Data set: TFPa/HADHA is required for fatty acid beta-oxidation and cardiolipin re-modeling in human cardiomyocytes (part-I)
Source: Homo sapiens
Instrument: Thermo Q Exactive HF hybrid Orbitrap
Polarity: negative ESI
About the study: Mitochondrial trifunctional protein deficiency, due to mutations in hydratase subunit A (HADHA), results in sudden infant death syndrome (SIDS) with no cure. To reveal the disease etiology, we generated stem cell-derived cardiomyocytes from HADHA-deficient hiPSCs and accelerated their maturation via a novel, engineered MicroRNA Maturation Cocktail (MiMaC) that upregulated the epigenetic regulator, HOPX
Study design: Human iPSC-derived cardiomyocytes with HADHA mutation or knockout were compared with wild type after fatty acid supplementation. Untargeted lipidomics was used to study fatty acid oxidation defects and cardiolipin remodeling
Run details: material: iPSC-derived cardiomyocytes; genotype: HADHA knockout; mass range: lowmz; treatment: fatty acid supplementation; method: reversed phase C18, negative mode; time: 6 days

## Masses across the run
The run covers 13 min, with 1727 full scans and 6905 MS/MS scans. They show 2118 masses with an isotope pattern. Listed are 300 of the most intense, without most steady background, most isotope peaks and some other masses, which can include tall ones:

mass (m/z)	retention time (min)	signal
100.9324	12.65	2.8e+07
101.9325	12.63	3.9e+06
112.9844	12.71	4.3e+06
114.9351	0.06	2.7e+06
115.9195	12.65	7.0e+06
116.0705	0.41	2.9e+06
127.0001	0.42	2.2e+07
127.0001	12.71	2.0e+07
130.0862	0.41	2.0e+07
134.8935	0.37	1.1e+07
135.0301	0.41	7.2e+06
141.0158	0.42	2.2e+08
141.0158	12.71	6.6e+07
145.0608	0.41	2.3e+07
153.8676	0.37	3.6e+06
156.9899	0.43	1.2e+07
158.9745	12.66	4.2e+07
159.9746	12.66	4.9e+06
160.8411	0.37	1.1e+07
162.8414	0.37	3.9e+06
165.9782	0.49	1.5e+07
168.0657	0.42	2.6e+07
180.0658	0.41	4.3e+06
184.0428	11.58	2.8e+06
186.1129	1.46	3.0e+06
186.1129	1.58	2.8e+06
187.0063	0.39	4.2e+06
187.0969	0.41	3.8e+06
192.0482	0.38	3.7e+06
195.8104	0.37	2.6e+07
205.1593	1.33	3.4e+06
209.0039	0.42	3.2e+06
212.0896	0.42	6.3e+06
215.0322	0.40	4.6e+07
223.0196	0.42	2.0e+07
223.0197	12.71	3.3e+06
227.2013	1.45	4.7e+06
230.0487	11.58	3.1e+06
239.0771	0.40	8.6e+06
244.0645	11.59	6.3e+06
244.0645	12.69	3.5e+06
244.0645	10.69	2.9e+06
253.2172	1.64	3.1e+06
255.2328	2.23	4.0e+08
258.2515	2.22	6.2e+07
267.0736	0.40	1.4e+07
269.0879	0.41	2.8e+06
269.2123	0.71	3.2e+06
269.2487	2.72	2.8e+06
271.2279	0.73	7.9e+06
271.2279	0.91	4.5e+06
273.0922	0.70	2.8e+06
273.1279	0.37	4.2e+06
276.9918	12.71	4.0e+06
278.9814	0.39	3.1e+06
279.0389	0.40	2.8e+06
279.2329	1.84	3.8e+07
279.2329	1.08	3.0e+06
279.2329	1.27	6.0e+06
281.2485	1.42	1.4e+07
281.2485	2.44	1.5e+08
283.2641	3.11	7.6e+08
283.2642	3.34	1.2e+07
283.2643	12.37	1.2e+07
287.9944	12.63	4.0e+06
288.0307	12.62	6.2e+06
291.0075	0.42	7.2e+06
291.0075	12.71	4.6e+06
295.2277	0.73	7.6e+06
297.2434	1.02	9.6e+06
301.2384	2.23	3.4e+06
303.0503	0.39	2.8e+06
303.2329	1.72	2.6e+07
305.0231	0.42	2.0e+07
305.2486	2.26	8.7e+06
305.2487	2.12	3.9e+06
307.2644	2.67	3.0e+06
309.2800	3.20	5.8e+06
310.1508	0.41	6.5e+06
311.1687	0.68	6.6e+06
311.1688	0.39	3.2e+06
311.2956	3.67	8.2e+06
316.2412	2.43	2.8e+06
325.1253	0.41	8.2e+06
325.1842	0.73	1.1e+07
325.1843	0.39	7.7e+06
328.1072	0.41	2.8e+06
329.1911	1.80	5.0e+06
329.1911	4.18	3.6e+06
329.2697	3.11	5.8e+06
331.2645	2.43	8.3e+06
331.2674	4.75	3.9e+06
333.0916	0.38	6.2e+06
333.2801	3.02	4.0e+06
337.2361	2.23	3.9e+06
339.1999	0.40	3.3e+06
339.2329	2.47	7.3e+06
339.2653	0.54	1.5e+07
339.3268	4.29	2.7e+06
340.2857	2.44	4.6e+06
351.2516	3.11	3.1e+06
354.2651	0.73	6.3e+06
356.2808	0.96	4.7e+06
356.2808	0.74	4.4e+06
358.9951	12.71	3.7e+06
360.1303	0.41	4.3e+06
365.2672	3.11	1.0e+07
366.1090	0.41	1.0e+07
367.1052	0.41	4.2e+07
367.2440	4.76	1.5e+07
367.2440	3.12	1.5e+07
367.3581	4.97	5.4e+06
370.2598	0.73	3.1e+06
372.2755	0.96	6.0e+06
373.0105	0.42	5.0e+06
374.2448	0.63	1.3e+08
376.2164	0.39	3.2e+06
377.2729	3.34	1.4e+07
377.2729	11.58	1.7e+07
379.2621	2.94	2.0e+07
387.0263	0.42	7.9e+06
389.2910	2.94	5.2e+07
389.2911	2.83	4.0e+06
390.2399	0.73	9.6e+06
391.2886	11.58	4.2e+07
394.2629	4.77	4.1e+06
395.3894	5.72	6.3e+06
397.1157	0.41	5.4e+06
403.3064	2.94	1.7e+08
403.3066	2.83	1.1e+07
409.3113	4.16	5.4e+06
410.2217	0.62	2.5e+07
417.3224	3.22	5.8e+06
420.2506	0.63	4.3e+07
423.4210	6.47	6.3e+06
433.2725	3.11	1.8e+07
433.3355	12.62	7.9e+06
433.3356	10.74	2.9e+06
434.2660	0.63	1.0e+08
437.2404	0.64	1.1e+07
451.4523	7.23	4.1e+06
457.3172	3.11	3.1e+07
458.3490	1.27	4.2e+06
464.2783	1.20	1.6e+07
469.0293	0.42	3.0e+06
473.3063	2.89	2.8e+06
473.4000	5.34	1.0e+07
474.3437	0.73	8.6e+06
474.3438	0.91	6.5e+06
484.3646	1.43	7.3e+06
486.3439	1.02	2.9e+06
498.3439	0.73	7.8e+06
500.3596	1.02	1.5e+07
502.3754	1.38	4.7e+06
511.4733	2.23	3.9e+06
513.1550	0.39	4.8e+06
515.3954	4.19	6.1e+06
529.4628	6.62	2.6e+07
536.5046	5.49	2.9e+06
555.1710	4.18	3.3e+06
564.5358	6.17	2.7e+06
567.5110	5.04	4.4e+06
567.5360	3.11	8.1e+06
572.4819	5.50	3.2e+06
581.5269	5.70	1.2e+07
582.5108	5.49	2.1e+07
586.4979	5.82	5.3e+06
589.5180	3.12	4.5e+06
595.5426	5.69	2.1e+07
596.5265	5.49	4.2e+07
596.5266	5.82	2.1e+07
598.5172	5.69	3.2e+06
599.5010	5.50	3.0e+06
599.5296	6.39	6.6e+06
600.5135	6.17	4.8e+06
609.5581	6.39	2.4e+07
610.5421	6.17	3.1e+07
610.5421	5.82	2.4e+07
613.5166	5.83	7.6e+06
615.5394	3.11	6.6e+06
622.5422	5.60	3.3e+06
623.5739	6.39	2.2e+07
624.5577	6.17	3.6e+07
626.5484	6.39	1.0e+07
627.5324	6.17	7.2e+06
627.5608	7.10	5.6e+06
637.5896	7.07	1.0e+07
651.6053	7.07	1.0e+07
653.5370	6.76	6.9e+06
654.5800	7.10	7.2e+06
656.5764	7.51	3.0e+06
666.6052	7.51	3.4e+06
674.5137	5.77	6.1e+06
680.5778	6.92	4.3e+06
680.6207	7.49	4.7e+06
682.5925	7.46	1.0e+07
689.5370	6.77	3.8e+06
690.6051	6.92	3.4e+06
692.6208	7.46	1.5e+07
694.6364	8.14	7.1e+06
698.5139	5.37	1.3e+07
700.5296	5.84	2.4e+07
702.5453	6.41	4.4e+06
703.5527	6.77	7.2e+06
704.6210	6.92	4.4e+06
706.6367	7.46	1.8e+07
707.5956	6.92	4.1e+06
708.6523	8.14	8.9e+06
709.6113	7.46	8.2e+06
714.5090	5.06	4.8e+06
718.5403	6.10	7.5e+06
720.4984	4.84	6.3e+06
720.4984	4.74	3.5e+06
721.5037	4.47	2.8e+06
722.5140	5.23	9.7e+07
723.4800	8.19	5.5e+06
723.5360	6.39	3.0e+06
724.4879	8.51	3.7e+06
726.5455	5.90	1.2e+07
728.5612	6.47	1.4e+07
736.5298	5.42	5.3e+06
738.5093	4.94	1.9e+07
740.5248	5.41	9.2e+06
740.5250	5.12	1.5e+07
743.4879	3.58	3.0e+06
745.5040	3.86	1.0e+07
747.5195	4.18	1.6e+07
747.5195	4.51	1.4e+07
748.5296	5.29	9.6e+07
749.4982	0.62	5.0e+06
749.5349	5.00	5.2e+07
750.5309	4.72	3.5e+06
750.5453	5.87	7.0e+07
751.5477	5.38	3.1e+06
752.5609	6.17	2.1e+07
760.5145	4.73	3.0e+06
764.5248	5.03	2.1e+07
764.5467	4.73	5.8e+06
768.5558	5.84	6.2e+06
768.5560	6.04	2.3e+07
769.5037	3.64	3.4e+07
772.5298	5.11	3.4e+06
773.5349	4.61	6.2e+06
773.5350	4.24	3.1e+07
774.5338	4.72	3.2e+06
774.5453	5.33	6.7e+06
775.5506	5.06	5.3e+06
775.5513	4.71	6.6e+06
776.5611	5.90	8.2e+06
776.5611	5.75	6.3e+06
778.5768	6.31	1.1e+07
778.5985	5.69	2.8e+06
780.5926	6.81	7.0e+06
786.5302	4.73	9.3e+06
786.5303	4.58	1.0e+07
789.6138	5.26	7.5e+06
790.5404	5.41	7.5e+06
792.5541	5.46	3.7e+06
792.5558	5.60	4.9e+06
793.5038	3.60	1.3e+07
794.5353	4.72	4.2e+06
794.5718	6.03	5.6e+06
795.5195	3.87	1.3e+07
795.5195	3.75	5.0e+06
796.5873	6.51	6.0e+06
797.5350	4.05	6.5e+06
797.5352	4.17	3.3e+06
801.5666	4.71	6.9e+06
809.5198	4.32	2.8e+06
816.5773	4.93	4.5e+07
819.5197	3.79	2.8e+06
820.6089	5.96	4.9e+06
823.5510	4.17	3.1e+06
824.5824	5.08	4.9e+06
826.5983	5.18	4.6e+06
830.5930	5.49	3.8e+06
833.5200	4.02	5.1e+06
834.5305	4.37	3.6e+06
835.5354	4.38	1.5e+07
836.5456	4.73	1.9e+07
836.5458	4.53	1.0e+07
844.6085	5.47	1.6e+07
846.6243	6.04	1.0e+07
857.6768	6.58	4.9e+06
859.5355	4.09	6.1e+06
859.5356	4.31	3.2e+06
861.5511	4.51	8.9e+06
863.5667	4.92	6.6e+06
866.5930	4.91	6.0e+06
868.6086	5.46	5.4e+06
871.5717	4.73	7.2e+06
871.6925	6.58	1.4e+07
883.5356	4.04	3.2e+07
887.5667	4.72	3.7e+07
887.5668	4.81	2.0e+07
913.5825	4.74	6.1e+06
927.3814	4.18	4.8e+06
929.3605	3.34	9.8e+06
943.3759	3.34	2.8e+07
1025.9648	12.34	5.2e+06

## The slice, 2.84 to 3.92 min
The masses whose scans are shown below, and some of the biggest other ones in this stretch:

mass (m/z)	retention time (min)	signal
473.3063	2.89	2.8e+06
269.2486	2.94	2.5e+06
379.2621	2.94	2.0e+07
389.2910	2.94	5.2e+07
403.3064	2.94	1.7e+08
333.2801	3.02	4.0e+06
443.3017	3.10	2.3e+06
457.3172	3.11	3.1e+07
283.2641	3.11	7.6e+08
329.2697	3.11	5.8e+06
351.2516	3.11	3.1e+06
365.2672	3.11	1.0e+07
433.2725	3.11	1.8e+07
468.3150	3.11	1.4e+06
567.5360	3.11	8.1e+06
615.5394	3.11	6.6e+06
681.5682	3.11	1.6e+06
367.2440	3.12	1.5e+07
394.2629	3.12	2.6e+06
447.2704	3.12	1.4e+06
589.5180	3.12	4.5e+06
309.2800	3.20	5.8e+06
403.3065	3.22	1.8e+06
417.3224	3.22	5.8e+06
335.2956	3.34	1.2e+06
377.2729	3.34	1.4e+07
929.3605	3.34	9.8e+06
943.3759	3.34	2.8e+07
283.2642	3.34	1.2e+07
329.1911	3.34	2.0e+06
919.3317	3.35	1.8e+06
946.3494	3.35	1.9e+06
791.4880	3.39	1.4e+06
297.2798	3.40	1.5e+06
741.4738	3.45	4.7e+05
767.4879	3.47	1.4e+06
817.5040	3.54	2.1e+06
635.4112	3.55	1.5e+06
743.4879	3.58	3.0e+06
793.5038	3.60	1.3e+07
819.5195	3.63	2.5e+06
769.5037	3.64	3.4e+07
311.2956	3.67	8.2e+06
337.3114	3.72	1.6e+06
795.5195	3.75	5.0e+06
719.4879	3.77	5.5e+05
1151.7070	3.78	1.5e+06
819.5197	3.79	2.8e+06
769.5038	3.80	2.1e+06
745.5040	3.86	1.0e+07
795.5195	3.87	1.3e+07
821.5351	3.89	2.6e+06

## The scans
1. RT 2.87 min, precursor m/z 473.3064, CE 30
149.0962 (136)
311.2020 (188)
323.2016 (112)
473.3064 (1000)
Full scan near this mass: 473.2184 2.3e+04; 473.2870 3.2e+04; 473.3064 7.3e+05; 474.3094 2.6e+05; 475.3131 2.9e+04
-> The ion is C32H41O3-. Confidence 0.98. Class: Benzene and substituted derivatives.

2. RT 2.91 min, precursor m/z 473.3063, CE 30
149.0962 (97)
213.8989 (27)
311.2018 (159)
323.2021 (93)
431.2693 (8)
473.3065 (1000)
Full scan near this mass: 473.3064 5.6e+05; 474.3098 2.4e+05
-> The ion is C32H41O3-. Confidence 0.98. Class: Benzene and substituted derivatives.

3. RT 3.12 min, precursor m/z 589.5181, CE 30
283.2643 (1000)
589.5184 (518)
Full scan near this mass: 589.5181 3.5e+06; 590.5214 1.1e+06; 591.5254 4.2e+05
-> The ion is C36H70NaO4-. This ion alone may not settle the call. Confidence 0.94.

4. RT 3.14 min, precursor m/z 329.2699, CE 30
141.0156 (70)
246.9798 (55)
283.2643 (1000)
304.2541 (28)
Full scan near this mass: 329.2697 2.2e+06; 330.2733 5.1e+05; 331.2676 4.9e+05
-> The ion is C19H37O4-. Confidence 0.95. Class: Fatty Acyls.

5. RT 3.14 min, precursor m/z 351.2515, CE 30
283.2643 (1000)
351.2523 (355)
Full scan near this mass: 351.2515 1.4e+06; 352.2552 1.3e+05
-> Appears at about the same time as scan 4, and together they fit one molecule, C18H36O2, as [M+HCOO]- there and [M-H+HCOONa]- here. The ion is then C19H36NaO4-.

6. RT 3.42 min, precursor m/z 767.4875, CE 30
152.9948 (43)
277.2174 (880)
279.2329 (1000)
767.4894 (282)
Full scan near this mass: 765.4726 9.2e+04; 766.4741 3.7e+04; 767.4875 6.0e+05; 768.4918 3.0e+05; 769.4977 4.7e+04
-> Level 3: PG 18:2_18:3 | C42H73O10P | [M-H]-.

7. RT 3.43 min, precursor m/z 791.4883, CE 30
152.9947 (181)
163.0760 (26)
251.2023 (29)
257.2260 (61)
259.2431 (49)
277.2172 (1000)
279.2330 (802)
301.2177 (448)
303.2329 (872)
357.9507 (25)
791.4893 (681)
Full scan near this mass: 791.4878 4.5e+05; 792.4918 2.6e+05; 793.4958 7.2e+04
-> phosphatidylglycerol (or its isomer BMP); PG 38:7; C44H73O10P; [M-H]-.

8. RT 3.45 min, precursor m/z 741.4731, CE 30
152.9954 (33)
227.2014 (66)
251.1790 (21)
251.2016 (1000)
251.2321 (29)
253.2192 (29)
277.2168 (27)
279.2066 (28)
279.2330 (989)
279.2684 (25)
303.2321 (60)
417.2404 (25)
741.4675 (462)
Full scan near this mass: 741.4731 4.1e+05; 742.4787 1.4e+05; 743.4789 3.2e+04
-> The ion is C40H70O10P-. Confidence 1.00. Class: Glycerophospholipids.

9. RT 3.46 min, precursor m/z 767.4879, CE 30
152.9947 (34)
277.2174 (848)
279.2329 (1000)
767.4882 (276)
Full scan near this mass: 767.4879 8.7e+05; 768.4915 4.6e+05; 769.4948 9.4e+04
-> C42H72O10P-; most likely C42H73O10P as [M-H]-. No structure assigned. Confidence 1.00. Class: Glycerophospholipids.

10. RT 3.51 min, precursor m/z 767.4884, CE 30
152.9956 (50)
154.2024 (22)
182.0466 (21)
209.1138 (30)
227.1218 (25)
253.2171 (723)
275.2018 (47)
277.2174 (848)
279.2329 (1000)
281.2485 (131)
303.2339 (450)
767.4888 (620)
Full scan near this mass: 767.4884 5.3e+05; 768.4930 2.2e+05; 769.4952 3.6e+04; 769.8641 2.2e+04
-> Lipid: PG 36:5 (C42H73O10P, [M-H]-). Only the total of carbons and double bonds is known.

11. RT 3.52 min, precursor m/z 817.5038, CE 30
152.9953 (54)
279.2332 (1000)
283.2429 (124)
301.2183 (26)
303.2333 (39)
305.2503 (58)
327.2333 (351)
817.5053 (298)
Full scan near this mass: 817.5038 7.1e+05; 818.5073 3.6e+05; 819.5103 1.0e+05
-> Fragments are those of a phosphatidylglycerol (or its isomer BMP). Mass fits PG 18:2_22:6, C46H75O10P, as [M-H]-.

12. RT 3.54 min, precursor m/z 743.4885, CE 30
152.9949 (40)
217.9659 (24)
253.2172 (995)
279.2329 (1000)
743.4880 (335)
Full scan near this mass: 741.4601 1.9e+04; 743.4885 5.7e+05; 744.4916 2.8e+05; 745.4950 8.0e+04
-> C40H72O10P-; most likely C40H73O10P as [M-H]-. No structure assigned. Confidence 1.00. Class: Glycerophospholipids.

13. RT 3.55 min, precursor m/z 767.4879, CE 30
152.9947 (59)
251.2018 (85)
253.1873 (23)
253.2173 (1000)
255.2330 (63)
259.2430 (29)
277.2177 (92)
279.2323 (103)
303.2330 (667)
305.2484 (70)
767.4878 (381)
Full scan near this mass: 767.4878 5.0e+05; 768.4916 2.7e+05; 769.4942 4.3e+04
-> phosphatidylglycerol (or its isomer BMP); PG 16:1_20:4; C42H73O10P; [M-H]-.

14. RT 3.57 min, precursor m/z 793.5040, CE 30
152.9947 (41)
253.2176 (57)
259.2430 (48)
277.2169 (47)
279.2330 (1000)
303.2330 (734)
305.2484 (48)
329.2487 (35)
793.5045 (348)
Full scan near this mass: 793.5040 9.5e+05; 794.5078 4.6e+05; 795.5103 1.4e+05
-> The fragments point to phosphatidylglycerol (or its isomer BMP): PG 18:2_20:4, C44H75O10P, [M-H]-.

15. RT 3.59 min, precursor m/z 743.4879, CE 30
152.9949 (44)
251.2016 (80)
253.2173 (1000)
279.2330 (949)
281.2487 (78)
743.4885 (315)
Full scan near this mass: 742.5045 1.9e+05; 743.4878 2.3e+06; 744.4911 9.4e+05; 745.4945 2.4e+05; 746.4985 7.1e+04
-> Level 3: PG 16:1_18:2 | C40H73O10P | [M-H]-. Double-bond positions are not determined.

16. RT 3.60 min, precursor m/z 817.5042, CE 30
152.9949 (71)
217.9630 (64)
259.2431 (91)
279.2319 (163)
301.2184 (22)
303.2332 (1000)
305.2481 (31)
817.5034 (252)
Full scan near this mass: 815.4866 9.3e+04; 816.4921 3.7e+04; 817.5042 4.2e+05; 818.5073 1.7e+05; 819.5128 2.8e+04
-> phosphatidylglycerol (or its isomer BMP); PG 20:4_20:4; C46H75O10P; [M-H]-.

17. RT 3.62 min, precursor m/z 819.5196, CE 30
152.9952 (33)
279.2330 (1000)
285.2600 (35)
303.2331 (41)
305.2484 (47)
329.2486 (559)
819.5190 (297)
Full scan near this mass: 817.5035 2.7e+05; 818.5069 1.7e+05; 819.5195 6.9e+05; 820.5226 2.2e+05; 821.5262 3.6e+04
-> PG 18:2_22:5, C46H77O10P, [M-H]-; phosphatidylglycerol (or its isomer BMP) by its class-specific fragments.

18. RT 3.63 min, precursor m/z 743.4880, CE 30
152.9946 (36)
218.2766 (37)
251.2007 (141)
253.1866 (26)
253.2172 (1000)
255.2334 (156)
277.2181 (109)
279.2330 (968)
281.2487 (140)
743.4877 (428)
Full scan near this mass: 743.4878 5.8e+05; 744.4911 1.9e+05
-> The fragments point to phosphatidylglycerol (or its isomer BMP): PG 16:1_18:2, C40H73O10P, [M-H]-.

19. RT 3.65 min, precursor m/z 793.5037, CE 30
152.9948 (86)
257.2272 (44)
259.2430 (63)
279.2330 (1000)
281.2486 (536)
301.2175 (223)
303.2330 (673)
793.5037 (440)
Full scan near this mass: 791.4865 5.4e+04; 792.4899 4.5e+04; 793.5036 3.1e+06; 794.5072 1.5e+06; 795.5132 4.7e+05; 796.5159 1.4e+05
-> The fragments point to phosphatidylglycerol (or its isomer BMP): PG 18:2_20:4, C44H75O10P, [M-H]-. Chain lengths come from the fragments; sn-positions and double-bond positions are open.

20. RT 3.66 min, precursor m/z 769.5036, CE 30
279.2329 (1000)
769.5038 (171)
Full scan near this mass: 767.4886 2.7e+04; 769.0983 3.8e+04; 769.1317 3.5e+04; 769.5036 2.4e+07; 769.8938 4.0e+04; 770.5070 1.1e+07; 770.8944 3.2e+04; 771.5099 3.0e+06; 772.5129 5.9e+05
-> C42H74O10P-; most likely C42H75O10P as [M-H]-. No structure assigned. Confidence 1.00. Class: Glycerophospholipids.

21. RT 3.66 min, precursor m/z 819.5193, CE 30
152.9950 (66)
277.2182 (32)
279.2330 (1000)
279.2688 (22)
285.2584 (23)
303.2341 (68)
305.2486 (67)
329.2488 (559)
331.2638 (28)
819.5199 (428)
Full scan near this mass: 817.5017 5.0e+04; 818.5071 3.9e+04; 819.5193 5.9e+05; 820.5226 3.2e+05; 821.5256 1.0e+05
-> [M-H]- of PG 18:2_22:5, C46H77O10P (rule-based lipid annotation).

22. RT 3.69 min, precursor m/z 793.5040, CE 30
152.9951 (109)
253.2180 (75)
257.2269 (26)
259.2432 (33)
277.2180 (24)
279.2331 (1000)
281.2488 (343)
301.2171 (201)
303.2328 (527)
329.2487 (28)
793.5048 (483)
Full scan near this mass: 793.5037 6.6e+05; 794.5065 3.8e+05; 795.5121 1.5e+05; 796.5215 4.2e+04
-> PG 38:6, C44H75O10P, [M-H]-; phosphatidylglycerol (or its isomer BMP) by its class-specific fragments.

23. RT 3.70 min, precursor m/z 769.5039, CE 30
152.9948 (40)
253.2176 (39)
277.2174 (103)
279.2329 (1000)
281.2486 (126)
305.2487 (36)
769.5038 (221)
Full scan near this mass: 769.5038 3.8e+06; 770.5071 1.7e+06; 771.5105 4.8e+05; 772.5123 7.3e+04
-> phosphatidylglycerol (or its isomer BMP); PG 18:2_18:2; C42H75O10P; [M-H]-.

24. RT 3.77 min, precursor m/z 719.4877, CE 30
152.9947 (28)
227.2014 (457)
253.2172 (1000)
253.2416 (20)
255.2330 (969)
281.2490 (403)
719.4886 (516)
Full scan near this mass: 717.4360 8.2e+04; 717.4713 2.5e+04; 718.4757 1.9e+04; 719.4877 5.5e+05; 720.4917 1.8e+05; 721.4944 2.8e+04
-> [M-H]- of PG 32:1, C38H73O10P (rule-based lipid annotation).

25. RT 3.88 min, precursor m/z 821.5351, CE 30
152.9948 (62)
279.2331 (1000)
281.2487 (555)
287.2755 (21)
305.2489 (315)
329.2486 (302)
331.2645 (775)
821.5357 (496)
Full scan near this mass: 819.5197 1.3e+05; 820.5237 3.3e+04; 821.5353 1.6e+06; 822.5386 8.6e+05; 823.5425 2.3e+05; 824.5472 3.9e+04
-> [M-H]- of PG 40:6, C46H79O10P (rule-based lipid annotation).

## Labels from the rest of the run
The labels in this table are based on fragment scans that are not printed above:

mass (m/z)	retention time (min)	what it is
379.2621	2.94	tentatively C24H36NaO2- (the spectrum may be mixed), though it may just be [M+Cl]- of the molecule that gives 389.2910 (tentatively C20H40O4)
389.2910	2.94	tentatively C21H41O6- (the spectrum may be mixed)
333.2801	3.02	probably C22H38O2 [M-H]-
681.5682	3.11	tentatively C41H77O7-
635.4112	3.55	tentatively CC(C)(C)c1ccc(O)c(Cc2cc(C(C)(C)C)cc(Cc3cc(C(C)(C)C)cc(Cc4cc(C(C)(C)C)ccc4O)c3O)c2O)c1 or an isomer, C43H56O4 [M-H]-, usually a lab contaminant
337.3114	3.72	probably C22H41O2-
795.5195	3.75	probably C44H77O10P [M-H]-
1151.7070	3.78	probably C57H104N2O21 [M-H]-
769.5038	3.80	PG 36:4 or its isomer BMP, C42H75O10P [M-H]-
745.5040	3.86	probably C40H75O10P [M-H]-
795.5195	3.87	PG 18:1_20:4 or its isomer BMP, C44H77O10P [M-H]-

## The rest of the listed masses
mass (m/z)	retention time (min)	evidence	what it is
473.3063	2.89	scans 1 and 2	C32H41O3-
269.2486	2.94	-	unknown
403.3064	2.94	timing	probably [M+CH3COO]- of the molecule that gives 389.2910 (tentatively C20H40O4)
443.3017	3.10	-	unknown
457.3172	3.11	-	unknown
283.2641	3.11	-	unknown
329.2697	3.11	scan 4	C19H37O4-, which with 351.2516, 365.2672, 567.5360 and 589.5180 fits [M+HCOO]- of C18H36O2
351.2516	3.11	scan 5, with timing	probably [M-H+HCOONa]- of the molecule that gives 329.2697 (C18H36O2)
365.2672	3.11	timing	probably [M-H+CH3COONa]- of the molecule that gives 329.2697 (C18H36O2)
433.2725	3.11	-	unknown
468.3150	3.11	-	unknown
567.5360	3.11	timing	probably [2M-H]- of the molecule that gives 329.2697 (C18H36O2)
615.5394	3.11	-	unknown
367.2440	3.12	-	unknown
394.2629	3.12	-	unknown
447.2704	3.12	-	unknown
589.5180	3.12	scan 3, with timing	probably [2M+Na-2H]- of the molecule that gives 329.2697 (C18H36O2)
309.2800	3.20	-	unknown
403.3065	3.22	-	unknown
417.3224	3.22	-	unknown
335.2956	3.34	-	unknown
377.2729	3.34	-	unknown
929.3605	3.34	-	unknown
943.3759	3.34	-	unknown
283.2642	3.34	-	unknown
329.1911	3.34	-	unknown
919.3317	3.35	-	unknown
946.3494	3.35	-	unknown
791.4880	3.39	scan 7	PG 38:7 or its isomer BMP, C44H73O10P [M-H]-
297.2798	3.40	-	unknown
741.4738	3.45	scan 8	C40H70O10P-
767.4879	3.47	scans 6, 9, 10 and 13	PG 18:2_18:3 or its isomer BMP, C42H73O10P [M-H]-
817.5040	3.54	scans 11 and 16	PG 18:2_22:6 or its isomer BMP, C46H75O10P [M-H]-
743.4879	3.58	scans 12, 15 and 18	PG 16:1_18:2 or its isomer BMP, C40H73O10P [M-H]-
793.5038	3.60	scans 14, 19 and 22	PG 18:2_20:4 or its isomer BMP, C44H75O10P [M-H]-
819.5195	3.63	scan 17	PG 18:2_22:5 or its isomer BMP, C46H77O10P [M-H]-
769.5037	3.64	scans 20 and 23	PG 18:2_18:2 or its isomer BMP, C42H75O10P [M-H]-
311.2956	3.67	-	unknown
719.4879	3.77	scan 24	PG 32:1 or its isomer BMP, C38H73O10P [M-H]-
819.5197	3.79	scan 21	PG 18:2_22:5 or its isomer BMP, C46H77O10P [M-H]-
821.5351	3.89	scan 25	PG 40:6 or its isomer BMP, C46H79O10P [M-H]-

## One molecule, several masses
- At 2.94 min, 2 masses probably come from one molecule, C20H40O4: 389.2910 [M+HCOO]- and 403.3064 [M+CH3COO]-.
- At 3.11 min, 5 masses probably come from one molecule, C18H36O2: 329.2697 [M+HCOO]-, 351.2516 [M-H+HCOONa]-, 365.2672 [M-H+CH3COONa]-, 567.5360 [2M-H]- and 589.5180 [2M+Na-2H]-.